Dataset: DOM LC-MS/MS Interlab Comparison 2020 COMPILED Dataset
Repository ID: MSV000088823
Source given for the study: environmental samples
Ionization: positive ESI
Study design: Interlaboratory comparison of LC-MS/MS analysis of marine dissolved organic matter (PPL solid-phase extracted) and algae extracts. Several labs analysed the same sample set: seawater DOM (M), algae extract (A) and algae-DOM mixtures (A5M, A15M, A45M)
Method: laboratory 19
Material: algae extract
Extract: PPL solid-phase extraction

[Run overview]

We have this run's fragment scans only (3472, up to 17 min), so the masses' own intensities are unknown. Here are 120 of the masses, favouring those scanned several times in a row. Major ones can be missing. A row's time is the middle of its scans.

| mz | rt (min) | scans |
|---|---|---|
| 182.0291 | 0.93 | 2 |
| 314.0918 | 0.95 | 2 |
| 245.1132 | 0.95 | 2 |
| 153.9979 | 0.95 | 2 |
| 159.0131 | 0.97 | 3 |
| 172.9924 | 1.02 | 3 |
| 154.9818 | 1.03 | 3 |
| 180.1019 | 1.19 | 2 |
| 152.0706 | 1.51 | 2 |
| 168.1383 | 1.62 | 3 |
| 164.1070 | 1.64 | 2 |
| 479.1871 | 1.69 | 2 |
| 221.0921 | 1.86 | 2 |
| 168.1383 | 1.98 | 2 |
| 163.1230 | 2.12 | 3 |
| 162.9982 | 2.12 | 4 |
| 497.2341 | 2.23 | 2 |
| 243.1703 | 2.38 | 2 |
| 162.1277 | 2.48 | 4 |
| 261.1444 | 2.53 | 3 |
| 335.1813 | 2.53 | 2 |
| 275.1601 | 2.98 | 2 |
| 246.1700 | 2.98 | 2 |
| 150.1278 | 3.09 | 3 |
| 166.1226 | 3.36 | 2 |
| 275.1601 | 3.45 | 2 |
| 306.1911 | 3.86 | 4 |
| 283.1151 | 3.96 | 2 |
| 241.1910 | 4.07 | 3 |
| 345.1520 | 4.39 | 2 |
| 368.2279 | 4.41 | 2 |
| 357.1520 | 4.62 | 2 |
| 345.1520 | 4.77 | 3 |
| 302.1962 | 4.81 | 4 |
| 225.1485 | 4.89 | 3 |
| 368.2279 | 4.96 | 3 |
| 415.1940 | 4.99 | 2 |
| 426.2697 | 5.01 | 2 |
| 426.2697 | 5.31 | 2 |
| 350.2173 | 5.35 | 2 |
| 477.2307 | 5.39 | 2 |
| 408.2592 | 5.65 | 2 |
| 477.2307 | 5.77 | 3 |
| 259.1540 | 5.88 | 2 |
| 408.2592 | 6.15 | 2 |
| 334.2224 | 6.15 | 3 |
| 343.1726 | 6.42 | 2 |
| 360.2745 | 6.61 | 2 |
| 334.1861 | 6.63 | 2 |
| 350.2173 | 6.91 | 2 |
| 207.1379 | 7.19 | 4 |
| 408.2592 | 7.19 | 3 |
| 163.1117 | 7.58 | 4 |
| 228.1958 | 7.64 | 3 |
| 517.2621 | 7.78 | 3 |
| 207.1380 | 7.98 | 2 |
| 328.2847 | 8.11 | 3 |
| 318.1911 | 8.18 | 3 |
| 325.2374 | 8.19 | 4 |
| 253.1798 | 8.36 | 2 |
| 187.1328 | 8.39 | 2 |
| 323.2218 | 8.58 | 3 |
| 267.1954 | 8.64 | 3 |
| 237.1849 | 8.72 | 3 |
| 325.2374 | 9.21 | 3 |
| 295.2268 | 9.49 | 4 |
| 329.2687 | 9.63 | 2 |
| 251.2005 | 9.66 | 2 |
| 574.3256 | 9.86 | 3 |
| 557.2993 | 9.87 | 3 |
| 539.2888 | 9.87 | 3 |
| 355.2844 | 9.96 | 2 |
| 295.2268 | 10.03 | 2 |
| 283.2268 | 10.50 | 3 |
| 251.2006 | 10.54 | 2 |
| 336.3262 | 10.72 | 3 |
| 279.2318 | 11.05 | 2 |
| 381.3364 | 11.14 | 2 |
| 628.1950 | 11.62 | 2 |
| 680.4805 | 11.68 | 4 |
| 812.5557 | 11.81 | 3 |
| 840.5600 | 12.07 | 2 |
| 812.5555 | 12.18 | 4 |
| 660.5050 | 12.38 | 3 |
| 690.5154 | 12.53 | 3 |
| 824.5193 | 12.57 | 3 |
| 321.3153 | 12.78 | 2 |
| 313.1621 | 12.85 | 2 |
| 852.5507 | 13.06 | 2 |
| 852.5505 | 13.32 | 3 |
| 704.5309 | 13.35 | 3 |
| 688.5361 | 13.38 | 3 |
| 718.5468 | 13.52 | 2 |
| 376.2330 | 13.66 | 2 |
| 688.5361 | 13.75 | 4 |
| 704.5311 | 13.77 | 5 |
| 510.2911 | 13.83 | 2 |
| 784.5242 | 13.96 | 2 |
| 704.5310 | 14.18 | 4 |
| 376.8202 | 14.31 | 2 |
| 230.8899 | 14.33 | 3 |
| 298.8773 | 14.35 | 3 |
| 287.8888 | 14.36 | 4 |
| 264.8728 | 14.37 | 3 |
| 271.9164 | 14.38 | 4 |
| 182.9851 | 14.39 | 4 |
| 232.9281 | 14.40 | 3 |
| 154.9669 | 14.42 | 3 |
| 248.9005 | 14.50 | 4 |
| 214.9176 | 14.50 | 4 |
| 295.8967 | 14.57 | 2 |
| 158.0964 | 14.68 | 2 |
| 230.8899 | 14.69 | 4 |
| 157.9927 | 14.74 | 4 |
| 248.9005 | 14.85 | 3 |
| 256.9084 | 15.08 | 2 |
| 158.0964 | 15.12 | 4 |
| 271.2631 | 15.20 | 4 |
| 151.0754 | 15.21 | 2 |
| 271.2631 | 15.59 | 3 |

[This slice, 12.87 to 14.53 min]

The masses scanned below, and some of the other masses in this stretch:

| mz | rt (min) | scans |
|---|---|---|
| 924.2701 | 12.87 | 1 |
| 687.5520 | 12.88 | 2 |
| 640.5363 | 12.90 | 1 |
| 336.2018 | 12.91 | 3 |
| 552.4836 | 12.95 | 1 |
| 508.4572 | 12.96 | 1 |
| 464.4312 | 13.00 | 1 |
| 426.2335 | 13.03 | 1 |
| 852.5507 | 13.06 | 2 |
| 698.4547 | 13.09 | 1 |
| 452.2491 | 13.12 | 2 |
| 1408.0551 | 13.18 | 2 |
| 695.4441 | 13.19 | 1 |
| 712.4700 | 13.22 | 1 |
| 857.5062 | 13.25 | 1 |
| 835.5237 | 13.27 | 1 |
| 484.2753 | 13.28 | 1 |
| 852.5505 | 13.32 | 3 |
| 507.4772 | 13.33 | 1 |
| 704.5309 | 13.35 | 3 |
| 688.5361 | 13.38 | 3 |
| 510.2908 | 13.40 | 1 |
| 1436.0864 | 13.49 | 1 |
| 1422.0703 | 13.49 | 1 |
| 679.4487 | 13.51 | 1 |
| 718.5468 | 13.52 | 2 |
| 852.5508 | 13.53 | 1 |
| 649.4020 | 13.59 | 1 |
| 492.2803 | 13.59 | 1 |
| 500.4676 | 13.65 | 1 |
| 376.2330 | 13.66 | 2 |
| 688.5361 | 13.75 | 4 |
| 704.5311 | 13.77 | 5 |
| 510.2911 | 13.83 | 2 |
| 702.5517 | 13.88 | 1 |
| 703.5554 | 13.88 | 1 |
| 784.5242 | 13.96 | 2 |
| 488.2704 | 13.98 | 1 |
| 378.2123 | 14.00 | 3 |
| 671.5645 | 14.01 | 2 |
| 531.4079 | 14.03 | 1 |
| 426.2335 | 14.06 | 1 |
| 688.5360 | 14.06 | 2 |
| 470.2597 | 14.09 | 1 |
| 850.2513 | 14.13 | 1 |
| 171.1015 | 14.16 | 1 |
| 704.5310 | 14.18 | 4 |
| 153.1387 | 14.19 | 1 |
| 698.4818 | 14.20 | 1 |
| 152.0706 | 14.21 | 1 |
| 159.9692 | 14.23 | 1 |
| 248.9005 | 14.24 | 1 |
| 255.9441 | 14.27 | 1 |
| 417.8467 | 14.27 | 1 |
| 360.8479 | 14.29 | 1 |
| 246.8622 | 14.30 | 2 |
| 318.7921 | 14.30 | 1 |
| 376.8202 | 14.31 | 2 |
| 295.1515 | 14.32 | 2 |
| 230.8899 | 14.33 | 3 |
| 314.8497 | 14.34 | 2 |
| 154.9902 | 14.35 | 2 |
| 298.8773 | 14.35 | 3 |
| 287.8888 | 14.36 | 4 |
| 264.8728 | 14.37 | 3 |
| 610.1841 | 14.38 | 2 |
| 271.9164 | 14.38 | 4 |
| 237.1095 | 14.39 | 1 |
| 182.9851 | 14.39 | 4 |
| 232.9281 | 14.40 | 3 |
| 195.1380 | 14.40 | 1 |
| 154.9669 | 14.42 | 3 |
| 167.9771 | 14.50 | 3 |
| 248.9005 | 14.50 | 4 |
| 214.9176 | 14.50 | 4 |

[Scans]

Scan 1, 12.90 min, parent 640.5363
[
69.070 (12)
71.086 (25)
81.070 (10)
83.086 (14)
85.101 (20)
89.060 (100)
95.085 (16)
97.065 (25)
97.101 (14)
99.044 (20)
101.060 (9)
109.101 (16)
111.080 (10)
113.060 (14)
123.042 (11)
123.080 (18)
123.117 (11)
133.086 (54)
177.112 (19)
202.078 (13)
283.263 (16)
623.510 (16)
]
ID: Tentatively CCCCCCCCCCCCCCCCCCOCCOCCOCCOCCOCCOCCOCCOCCO or a related isomer (C34H70O9, [M+NH4]+). Class: Organooxygen compounds.
Fragment ions: 69.070 C5H9+; 71.086 C5H11+; 81.070 C6H9+; 83.086 C6H11+; 85.101 C6H13+; 95.085 C7H11+; 97.065 C6H9O+; 97.101 C7H13+; 99.044 C5H7O2+; 101.060 C5H9O2+; 109.101 C8H13+; 111.080 C7H11O+; 113.060 C6H9O2+; 283.263 C18H35O2+; 623.510 C34H71O9+ loss of NH3

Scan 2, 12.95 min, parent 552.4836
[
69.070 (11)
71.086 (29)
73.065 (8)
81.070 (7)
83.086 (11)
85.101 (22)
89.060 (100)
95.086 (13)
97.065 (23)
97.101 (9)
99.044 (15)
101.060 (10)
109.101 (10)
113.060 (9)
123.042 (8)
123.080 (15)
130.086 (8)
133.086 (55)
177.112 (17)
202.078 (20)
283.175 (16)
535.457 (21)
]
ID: Tentatively CCCCCCCCCCCCCCCCCCOCCOCCOCCOCCOCCOCCO or a related isomer (C30H62O7, [M+NH4]+).
Structure candidates for C30H62O7 [M+NH4]+, most likely first: CCCCCCCCCCCCCCCCCCOCCOCCOCCOCCOCCOCCO 37%; other 63%
Fragment ions: 69.070 C5H9+; 71.086 C5H11+; 73.065 C4H9O+; 81.070 C6H9+; 83.086 C6H11+; 85.101 C6H13+; 95.086 C7H11+; 97.065 C6H9O+; 97.101 C7H13+; 99.044 C5H7O2+; 101.060 C5H9O2+; 109.101 C8H13+; 113.060 C6H9O2+; 283.175 C12H27O7+; 535.457 C30H63O7+ loss of NH3

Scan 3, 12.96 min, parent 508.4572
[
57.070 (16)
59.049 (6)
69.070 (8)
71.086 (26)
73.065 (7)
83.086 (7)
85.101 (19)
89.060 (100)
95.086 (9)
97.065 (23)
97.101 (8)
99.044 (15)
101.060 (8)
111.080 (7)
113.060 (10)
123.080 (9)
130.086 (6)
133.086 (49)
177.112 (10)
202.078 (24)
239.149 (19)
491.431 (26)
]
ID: Tentatively 2-[2-[2-[2-(2-octadecoxyethoxy)ethoxy]ethoxy]ethoxy]ethanol, CCCCCCCCCCCCCCCCCCOCCOCCOCCOCCOCCO or a related isomer (C28H58O6, [M+NH4]+).
Structure candidates for C28H58O6 [M+NH4]+, most likely first: 2-[2-[2-[2-(2-octadecoxyethoxy)ethoxy]ethoxy]ethoxy]ethanol, CCCCCCCCCCCCCCCCCCOCCOCCOCCOCCOCCO 32%; other 68%
Fragment ions: 57.070 C4H9+; 59.049 C3H7O+; 69.070 C5H9+; 71.086 C5H11+; 73.065 C4H9O+; 83.086 C6H11+; 85.101 C6H13+; 95.086 C7H11+; 97.065 C6H9O+; 97.101 C7H13+; 99.044 C5H7O2+; 101.060 C5H9O2+; 111.080 C7H11O+; 113.060 C6H9O2+; 239.149 C10H23O6+; 491.431 C28H59O6+ loss of NH3

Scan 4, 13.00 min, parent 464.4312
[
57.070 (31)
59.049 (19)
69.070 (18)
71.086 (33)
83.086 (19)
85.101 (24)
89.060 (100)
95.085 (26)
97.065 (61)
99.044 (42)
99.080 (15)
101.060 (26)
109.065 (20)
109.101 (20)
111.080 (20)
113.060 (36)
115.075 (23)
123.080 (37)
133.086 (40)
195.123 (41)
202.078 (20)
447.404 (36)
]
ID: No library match. No formula scored well. Neutral losses: NH3 to 447.404. Small ions: 133.086 C6H13O3+, 115.075 C6H11O2+, 113.060 C6H9O2+, 111.080 C7H11O+, 109.101 C8H13+, 109.065 C7H9O+, 101.060 C5H9O2+, 99.080 C6H11O+, 99.044 C5H7O2+, 97.065 C6H9O+, 95.085 C7H11+, 89.060 C4H9O2+, 85.101 C6H13+, 83.086 C6H11+, 71.086 C5H11+, 69.070 C5H9+, 59.049 C3H7O+, 57.070 C4H9+.

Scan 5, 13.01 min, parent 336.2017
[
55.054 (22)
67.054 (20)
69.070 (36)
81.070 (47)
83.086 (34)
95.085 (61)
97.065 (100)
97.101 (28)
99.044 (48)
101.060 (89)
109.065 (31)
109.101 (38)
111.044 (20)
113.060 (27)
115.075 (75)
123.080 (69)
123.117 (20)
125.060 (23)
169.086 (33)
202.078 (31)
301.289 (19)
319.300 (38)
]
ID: C15H30NO7+; most likely C15H26O7 as [M+NH4]+. No structure assigned.
Fragment ions: 55.054 C4H7+; 67.054 C5H7+; 69.070 C5H9+; 81.070 C6H9+; 83.086 C6H11+; 95.085 C7H11+; 97.065 C6H9O+; 97.101 C7H13+; 99.044 C5H7O2+; 101.060 C5H9O2+; 109.065 C7H9O+; 109.101 C8H13+; 111.044 C6H7O2+; 113.060 C6H9O2+; 115.075 C6H11O2+; 125.060 C7H9O2+; 169.086 C9H13O3+

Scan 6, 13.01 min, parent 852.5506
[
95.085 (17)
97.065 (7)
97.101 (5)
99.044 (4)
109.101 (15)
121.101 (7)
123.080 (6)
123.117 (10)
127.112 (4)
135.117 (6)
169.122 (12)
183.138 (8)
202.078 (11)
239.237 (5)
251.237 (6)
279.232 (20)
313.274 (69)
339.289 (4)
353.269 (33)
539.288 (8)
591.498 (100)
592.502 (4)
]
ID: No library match. No formula scored well. Small ions: 169.122 C10H17O2+, 135.117 C10H15+, 109.101 C8H13+, 97.065 C6H9O+, 95.085 C7H11+.

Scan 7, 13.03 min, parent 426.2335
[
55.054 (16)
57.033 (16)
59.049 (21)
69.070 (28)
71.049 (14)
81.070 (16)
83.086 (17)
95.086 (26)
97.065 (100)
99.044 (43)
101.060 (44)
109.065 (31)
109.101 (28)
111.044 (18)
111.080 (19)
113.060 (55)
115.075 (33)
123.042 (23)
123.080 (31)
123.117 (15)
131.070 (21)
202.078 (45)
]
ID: C18H36NO10+; most likely C18H32O10 as [M+NH4]+. No structure assigned.
Fragment ions: 55.054 C4H7+; 57.033 C3H5O+; 59.049 C3H7O+; 69.070 C5H9+; 71.049 C4H7O+; 81.070 C6H9+; 83.086 C6H11+; 95.086 C7H11+; 97.065 C6H9O+; 99.044 C5H7O2+; 101.060 C5H9O2+; 109.065 C7H9O+; 109.101 C8H13+; 111.044 C6H7O2+; 111.080 C7H11O+; 113.060 C6H9O2+; 115.075 C6H11O2+; 131.070 C6H11O3+

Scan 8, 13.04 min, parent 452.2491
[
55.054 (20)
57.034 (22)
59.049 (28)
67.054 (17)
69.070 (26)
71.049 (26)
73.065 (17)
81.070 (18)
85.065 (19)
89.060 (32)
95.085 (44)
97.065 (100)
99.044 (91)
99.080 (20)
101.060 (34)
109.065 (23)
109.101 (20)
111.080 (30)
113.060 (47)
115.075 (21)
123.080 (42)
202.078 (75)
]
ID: Tentative composition C20H38NO10+. This ion alone may not settle the call.
Fragment ions: 55.054 C4H7+; 57.034 C3H5O+; 59.049 C3H7O+; 67.054 C5H7+; 69.070 C5H9+; 71.049 C4H7O+; 73.065 C4H9O+; 81.070 C6H9+; 85.065 C5H9O+; 89.060 C4H9O2+; 95.085 C7H11+; 97.065 C6H9O+; 99.044 C5H7O2+; 99.080 C6H11O+; 101.060 C5H9O2+; 109.065 C7H9O+; 109.101 C8H13+; 111.080 C7H11O+; 113.060 C6H9O2+; 115.075 C6H11O2+

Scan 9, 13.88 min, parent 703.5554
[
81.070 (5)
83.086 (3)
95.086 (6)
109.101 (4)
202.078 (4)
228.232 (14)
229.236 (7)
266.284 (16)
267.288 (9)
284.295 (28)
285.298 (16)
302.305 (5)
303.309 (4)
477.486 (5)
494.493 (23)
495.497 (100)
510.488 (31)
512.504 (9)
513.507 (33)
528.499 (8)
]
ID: The ion is C39H76NO9+. The selected precursor is its M+1 isotope peak.

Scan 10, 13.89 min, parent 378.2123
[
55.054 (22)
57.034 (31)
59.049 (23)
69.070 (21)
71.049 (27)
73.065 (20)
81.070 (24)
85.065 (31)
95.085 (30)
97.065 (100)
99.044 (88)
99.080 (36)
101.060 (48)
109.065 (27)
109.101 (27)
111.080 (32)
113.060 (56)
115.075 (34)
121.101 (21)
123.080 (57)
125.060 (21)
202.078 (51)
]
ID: Tentative composition C17H32NO8+.
Fragment ions: 55.054 C4H7+; 57.034 C3H5O+; 59.049 C3H7O+; 69.070 C5H9+; 71.049 C4H7O+; 73.065 C4H9O+; 81.070 C6H9+; 85.065 C5H9O+; 95.085 C7H11+; 97.065 C6H9O+; 99.044 C5H7O2+; 99.080 C6H11O+; 101.060 C5H9O2+; 109.065 C7H9O+; 109.101 C8H13+; 111.080 C7H11O+; 113.060 C6H9O2+; 115.075 C6H11O2+; 125.060 C7H9O2+

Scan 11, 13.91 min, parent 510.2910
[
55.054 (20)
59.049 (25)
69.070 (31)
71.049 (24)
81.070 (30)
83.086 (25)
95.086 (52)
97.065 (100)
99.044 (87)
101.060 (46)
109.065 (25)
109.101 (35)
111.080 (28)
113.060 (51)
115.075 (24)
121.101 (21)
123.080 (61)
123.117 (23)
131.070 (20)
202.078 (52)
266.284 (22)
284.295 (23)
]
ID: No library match. Tentative formulas, best first: C23H44NO11+ 0.81. Top candidate: [M+NH4]+ of C23H40O11. Under C23H44NO11+: fragment formulas: 284.295 C18H38NO+, 266.284 C18H36N+, 131.070 C6H11O3+, 115.075 C6H11O2+, 113.060 C6H9O2+, 111.080 C7H11O+, 109.101 C8H13+, 109.065 C7H9O+, 101.060 C5H9O2+, 99.044 C5H7O2+, 97.065 C6H9O+, 95.086 C7H11+, 83.086 C6H11+, 81.070 C6H9+, 71.049 C4H7O+, 69.070 C5H9+, 59.049 C3H7O+, 55.054 C4H7+.

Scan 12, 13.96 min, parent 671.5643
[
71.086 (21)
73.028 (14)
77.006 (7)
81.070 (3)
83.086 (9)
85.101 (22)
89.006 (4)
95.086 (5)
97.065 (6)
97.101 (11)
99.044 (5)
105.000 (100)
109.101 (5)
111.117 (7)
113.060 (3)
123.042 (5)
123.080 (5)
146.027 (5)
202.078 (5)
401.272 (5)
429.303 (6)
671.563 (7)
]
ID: C40H79O5S+; most likely C40H78O5S as [M+H]+. No structure assigned.
Fragment ions: 71.086 C5H11+; 73.028 C3H5O2+; 77.006 C2H5OS+; 83.086 C6H11+; 85.101 C6H13+; 89.006 C3H5OS+; 95.086 C7H11+; 97.065 C6H9O+; 97.101 C7H13+; 99.044 C5H7O2+; 105.000 C3H5O2S+; 109.101 C8H13+; 111.117 C8H15+; 401.272 C22H41O4S+; 429.303 C24H45O4S+; 671.563 C40H79O5S+ (precursor)

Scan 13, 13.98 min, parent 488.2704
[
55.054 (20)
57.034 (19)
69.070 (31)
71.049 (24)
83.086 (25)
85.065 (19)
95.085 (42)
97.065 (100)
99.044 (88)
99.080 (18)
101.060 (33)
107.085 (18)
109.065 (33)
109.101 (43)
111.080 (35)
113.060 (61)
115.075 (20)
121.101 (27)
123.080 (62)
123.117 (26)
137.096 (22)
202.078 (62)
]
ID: C20H42NO12+; most likely C20H38O12 as [M+NH4]+. No structure assigned.
Fragment ions: 55.054 C4H7+; 57.034 C3H5O+; 69.070 C5H9+; 71.049 C4H7O+; 83.086 C6H11+; 85.065 C5H9O+; 95.085 C7H11+; 97.065 C6H9O+; 99.044 C5H7O2+; 99.080 C6H11O+; 101.060 C5H9O2+; 107.085 C8H11+; 109.065 C7H9O+; 109.101 C8H13+; 111.080 C7H11O+; 113.060 C6H9O2+; 115.075 C6H11O2+

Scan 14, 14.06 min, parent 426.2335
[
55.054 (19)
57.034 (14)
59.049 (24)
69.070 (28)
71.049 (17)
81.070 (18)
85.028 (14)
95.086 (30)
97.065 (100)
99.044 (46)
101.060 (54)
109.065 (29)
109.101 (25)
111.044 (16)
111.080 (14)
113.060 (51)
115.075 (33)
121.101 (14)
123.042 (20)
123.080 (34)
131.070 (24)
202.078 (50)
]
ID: C18H36NO10+; most likely C18H32O10 as [M+NH4]+. No structure assigned.
Fragment ions: 55.054 C4H7+; 57.034 C3H5O+; 59.049 C3H7O+; 69.070 C5H9+; 71.049 C4H7O+; 81.070 C6H9+; 85.028 C4H5O2+; 95.086 C7H11+; 97.065 C6H9O+; 99.044 C5H7O2+; 101.060 C5H9O2+; 109.065 C7H9O+; 109.101 C8H13+; 111.044 C6H7O2+; 111.080 C7H11O+; 113.060 C6H9O2+; 115.075 C6H11O2+; 131.070 C6H11O3+

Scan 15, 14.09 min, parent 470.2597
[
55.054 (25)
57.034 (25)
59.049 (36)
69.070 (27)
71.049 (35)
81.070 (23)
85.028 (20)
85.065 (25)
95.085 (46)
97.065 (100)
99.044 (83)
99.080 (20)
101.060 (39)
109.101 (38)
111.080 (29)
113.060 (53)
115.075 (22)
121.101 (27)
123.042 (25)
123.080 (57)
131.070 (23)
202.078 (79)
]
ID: C20H40NO11+; most likely C20H36O11 as [M+NH4]+. No structure assigned.
Fragment ions: 55.054 C4H7+; 57.034 C3H5O+; 59.049 C3H7O+; 69.070 C5H9+; 71.049 C4H7O+; 81.070 C6H9+; 85.028 C4H5O2+; 85.065 C5H9O+; 95.085 C7H11+; 97.065 C6H9O+; 99.044 C5H7O2+; 99.080 C6H11O+; 101.060 C5H9O2+; 109.101 C8H13+; 111.080 C7H11O+; 113.060 C6H9O2+; 115.075 C6H11O2+; 131.070 C6H11O3+

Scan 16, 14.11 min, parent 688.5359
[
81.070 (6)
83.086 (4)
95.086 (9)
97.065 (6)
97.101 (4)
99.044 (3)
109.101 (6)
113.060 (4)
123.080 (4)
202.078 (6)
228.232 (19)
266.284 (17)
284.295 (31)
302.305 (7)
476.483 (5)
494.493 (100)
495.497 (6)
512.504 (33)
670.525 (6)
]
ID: Likely alpha-glucuronyl ceramide, CCCCCCCCCCCCCCCC(O)C(COC1OC(C(=O)O)C(O)C(O)C1O)NC(=O)CCCCCCCCCCCCC or a close isomer (C38H73NO9, [M+H]+). Class: Sphingolipids.
Fragment ions: 81.070 C6H9+; 95.086 C7H11+; 97.065 C6H9O+; 109.101 C8H13+; 228.232 C14H30NO+; 266.284 C18H36N+; 284.295 C18H38NO+; 302.305 C18H40NO2+; 476.483 C32H62NO+; 494.493 C32H64NO2+ loss of C6H10O7; 512.504 C32H66NO3+ loss of C6H8O6; 670.525 C38H72NO8+ loss of H2O

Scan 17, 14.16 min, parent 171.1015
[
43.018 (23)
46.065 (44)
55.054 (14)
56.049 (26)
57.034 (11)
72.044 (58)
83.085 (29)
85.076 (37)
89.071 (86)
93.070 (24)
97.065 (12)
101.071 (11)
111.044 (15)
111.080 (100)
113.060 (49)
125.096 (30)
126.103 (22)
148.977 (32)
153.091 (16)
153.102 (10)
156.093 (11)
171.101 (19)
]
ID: C9H15O3+; most likely C9H14O3 as [M+H]+. No structure assigned.

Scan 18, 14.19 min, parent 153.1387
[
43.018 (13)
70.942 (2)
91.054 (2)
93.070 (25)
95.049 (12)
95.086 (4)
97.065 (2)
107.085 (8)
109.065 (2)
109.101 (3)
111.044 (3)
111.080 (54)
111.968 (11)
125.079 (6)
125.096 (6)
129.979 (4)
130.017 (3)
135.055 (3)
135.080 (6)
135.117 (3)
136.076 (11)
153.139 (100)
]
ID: The ion is C9H17N2+. This ion alone may not settle the call.

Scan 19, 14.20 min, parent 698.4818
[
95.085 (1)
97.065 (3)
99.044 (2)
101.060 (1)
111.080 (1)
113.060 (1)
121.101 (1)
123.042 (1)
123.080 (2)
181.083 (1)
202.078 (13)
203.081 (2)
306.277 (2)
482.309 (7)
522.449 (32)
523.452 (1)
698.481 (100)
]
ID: C36H69NNaO10+; most likely C36H69NO10 as [M+Na]+. No structure assigned. This ion alone may not settle the call.
Fragment ions: 97.065 C6H9O+; 99.044 C5H7O2+; 113.060 C6H9O2+; 306.277 C18H37NNaO+; 482.309 C24H45NNaO7+; 522.449 C30H61NNaO4+ loss of C6H8O6; 698.481 C36H69NNaO10+ (precursor)

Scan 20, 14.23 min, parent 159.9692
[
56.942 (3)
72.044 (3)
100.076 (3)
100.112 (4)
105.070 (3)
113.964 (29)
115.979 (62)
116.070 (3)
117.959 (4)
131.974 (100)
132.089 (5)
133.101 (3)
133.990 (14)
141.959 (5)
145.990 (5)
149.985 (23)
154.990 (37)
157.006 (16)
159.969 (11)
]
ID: Likely inorganic or metal-containing ion.

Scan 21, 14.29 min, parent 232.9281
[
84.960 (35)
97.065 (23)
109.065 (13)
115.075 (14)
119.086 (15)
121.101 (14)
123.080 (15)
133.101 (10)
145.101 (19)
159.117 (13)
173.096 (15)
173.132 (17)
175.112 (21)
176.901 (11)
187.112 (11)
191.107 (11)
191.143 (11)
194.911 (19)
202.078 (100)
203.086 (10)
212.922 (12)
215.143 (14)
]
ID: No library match. No formula scored well. Neutral losses: HF to 212.922.

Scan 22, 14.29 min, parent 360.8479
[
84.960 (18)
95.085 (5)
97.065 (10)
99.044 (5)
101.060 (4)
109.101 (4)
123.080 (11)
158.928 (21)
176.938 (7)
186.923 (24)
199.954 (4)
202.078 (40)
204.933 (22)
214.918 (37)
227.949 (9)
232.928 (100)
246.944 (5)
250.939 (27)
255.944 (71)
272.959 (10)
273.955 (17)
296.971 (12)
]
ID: Likely inorganic or metal-containing ion.

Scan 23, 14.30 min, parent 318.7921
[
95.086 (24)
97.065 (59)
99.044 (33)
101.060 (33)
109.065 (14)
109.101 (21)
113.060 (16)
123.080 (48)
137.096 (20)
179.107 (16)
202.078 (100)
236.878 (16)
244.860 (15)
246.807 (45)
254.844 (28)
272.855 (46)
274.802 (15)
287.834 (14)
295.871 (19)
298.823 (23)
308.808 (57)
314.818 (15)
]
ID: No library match. No formula scored well. Neutral losses: CO2 to 274.802. Small ions: 113.060 C6H9O2+, 109.101 C8H13+, 109.065 C7H9O+, 101.060 C5H9O2+, 99.044 C5H7O2+, 97.065 C6H9O+, 95.086 C7H11+.

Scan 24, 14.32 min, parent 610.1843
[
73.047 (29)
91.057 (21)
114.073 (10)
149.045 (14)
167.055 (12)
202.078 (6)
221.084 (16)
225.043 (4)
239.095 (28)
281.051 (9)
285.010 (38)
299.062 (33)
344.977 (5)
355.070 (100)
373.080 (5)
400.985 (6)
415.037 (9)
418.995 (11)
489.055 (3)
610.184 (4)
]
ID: Likely siloxane background ion.

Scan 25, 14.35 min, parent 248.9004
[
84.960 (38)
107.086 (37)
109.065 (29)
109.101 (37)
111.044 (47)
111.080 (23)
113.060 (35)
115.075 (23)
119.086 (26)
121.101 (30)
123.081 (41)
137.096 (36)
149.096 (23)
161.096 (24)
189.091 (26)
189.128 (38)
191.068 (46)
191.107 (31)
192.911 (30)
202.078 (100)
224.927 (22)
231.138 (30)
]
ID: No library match. No formula scored well.

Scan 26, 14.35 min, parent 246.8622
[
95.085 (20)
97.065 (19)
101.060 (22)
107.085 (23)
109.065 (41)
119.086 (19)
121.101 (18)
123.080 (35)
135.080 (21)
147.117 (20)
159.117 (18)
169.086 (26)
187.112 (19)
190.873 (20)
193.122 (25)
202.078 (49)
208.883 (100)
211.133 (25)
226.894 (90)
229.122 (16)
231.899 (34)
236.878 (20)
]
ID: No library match. No formula scored well.

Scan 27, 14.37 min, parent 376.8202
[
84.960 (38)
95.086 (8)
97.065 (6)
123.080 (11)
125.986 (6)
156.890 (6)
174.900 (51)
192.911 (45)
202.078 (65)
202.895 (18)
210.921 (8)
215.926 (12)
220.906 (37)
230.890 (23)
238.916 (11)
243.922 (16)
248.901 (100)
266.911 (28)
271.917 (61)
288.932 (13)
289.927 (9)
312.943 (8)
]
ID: Likely inorganic or metal-containing ion.

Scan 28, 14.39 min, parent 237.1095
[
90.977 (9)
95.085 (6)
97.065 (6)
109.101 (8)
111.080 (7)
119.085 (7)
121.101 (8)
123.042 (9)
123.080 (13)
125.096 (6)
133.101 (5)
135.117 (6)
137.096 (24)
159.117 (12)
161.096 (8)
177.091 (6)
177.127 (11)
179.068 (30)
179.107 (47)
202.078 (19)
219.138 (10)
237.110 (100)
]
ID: Tentative composition C11H18NaO4+. The call may need more than this one scan.
Fragment ions: 95.085 C7H11+ loss of C4H7NaO4; 97.065 C6H9O+ loss of C5H9NaO3; 109.101 C8H13+ loss of C3H5NaO4; 111.080 C7H11O+ loss of C4H7NaO3; 119.085 C9H11+; 123.042 C5H8NaO2+ loss of C6H10O2; 133.101 C10H13+; 135.117 C10H15+ loss of CH3NaO4; 161.096 C11H13O+; 177.091 C11H13O2+; 179.068 C8H12NaO3+ loss of C3H6O; 179.107 C11H15O2+; 237.110 C11H18NaO4+ (precursor)

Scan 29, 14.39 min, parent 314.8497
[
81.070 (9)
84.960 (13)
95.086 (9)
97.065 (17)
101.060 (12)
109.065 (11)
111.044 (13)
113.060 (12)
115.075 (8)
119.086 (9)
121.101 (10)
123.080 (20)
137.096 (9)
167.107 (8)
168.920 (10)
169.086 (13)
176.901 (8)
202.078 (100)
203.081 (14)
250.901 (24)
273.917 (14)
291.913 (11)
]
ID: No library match. No formula scored well. Small ions: 113.060 C6H9O2+, 111.044 C6H7O2+, 109.065 C7H9O+, 101.060 C5H9O2+, 97.065 C6H9O+, 95.086 C7H11+, 81.070 C6H9+.

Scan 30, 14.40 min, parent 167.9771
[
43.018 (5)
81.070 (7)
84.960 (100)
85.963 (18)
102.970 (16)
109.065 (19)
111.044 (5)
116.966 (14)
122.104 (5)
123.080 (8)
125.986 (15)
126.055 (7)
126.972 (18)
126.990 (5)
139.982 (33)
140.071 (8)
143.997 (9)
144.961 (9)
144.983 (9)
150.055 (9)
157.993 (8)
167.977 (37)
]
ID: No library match. No formula scored well. Neutral losses: CO to 139.982.

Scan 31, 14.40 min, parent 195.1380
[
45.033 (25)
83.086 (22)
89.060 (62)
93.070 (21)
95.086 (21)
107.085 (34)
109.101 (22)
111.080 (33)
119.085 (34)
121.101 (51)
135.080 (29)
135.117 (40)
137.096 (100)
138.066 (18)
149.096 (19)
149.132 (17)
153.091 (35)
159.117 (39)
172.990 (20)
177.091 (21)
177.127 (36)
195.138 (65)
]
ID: C12H19O2+; most likely C12H18O2 as [M+H]+. No structure assigned.
Fragment ions: 45.033 C2H5O+ loss of C10H14O; 83.086 C6H11+ loss of C6H8O2; 93.070 C7H9+ loss of C5H10O2; 95.086 C7H11+ loss of C5H8O2; 107.085 C8H11+ loss of C4H8O2; 109.101 C8H13+ loss of C4H6O2; 111.080 C7H11O+ loss of C5H8O; 119.085 C9H11+ loss of C3H8O2; 135.080 C9H11O+ loss of C3H8O; 135.117 C10H15+ loss of C2H4O2; 149.096 C10H13O+ loss of C2H6O; 149.132 C11H17+ loss of CH2O2; 153.091 C9H13O2+ loss of C3H6; 159.117 C12H15+ loss of 2 H2O; 177.127 C12H17O+ loss of H2O; 195.138 C12H19O2+ (precursor)

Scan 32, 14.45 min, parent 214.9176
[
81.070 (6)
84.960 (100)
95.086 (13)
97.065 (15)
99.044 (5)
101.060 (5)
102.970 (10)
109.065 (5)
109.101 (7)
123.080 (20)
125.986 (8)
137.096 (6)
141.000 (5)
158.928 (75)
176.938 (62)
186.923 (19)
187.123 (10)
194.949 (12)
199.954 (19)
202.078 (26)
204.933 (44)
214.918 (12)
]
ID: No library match. No formula scored well. Neutral losses: CO to 186.923.

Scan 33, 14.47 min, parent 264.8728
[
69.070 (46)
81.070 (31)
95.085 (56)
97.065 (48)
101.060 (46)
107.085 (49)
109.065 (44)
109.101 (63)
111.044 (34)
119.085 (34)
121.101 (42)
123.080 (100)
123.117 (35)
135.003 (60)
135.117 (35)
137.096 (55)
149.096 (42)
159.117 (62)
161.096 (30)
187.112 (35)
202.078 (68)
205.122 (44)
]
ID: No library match. No formula scored well.

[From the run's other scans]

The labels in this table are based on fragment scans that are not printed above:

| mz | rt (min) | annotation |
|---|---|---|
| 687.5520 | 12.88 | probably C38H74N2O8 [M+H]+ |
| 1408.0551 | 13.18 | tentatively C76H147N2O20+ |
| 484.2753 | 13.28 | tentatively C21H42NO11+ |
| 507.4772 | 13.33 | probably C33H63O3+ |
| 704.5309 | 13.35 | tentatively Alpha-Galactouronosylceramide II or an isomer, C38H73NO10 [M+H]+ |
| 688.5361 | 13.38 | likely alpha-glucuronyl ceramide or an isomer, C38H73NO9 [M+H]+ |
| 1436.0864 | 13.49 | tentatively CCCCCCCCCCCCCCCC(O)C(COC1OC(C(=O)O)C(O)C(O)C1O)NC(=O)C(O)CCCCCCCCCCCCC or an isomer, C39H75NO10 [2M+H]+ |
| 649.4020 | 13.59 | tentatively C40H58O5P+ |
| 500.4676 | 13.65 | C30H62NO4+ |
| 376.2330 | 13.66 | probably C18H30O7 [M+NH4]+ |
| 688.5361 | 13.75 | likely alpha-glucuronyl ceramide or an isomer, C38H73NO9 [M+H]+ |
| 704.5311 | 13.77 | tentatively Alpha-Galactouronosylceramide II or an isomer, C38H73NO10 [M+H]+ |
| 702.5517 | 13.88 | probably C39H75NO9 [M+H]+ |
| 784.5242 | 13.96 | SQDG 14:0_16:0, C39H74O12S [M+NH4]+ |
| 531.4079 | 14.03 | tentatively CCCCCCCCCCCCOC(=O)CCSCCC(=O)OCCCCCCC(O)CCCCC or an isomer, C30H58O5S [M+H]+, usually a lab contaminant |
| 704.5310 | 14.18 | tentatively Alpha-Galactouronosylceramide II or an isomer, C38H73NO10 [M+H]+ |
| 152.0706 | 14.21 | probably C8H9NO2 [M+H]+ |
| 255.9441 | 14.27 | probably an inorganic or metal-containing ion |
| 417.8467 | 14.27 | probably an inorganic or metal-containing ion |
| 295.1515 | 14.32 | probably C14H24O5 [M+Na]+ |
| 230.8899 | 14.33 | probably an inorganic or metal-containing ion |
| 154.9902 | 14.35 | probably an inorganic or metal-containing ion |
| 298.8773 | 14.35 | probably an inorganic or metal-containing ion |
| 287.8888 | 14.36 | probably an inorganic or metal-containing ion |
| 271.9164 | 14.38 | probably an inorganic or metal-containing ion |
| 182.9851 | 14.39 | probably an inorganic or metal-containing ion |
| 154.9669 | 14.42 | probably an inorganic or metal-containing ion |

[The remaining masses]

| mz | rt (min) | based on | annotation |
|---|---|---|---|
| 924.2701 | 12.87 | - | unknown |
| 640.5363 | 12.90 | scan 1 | tentatively CCCCCCCCCCCCCCCCCCOCCOCCOCCOCCOCCOCCOCCOCCO or an isomer, C34H70O9 [M+NH4]+, usually a lab contaminant |
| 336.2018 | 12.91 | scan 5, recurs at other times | probably C15H26O7 [M+NH4]+ (perhaps background, or a peak's tail) |
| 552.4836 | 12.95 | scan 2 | tentatively CCCCCCCCCCCCCCCCCCOCCOCCOCCOCCOCCOCCO or an isomer, C30H62O7 [M+NH4]+, usually a lab contaminant |
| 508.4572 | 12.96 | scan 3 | tentatively 2-[2-[2-[2-(2-octadecoxyethoxy)ethoxy]ethoxy]ethoxy]ethanol or an isomer, C28H58O6 [M+NH4]+, usually a lab contaminant |
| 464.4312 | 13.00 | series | probably a PEG-type polymer or detergent, one of a series 44.026 Da apart in neutral mass |
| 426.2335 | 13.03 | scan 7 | probably C18H32O10 [M+NH4]+ |
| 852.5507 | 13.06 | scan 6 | unknown |
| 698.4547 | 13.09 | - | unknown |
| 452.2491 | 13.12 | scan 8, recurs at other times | tentatively C20H38NO10+ (perhaps background, or a peak's tail) |
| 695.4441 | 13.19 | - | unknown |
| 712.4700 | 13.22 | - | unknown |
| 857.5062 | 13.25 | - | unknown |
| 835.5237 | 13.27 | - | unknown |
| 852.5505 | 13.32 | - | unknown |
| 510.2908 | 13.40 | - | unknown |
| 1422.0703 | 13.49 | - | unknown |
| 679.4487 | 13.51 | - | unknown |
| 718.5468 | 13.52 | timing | probably [M+H]+ of the molecule that gives 1436.0864 (C39H75NO10) |
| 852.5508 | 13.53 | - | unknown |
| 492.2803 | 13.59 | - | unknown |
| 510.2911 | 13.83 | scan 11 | unknown |
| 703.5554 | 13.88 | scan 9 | perhaps an isotope peak of C39H76NO9+ |
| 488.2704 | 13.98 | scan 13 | probably C20H38O12 [M+NH4]+ |
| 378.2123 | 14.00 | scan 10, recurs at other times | tentatively C17H32NO8+ (perhaps background, or a peak's tail) |
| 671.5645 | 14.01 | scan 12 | probably C40H78O5S [M+H]+ |
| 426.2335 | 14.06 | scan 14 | probably C18H32O10 [M+NH4]+ |
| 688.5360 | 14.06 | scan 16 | likely alpha-glucuronyl ceramide or an isomer, C38H73NO9 [M+H]+ |
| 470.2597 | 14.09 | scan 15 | probably C20H36O11 [M+NH4]+ |
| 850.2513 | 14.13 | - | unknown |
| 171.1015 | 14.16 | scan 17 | probably C9H14O3 [M+H]+ |
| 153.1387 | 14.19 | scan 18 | probably C9H17N2+ |
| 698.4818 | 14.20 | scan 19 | probably C36H69NO10 [M+Na]+ |
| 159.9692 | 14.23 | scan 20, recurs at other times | probably an inorganic or metal-containing ion (perhaps background, or a peak's tail) |
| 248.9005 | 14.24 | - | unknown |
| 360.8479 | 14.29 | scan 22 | probably an inorganic or metal-containing ion |
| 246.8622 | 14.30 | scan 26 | unknown |
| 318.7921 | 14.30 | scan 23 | unknown |
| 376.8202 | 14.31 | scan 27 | probably an inorganic or metal-containing ion |
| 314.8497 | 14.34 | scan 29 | unknown |
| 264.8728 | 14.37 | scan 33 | unknown |
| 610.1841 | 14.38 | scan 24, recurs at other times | probably a siloxane background ion (perhaps background, or a peak's tail) |
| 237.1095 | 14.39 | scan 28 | tentatively C11H18NaO4+ |
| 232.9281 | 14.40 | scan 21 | unknown |
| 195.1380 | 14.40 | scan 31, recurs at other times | probably C12H18O2 [M+H]+ (perhaps background, or a peak's tail) |
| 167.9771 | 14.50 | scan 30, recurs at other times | unknown (perhaps background, or a peak's tail) |
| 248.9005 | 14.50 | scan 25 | unknown |
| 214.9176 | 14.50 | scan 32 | unknown |

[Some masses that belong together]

- At 13.49 min, 2 masses probably come from one molecule, tentatively CCCCCCCCCCCCCCCC(O)C(COC1OC(C(=O)O)C(O)C(O)C1O)NC(=O)C(O)CCCCCCCCCCCCC or an isomer (C39H75NO10): 1436.0864 [2M+H]+ and 718.5468 [M+H]+.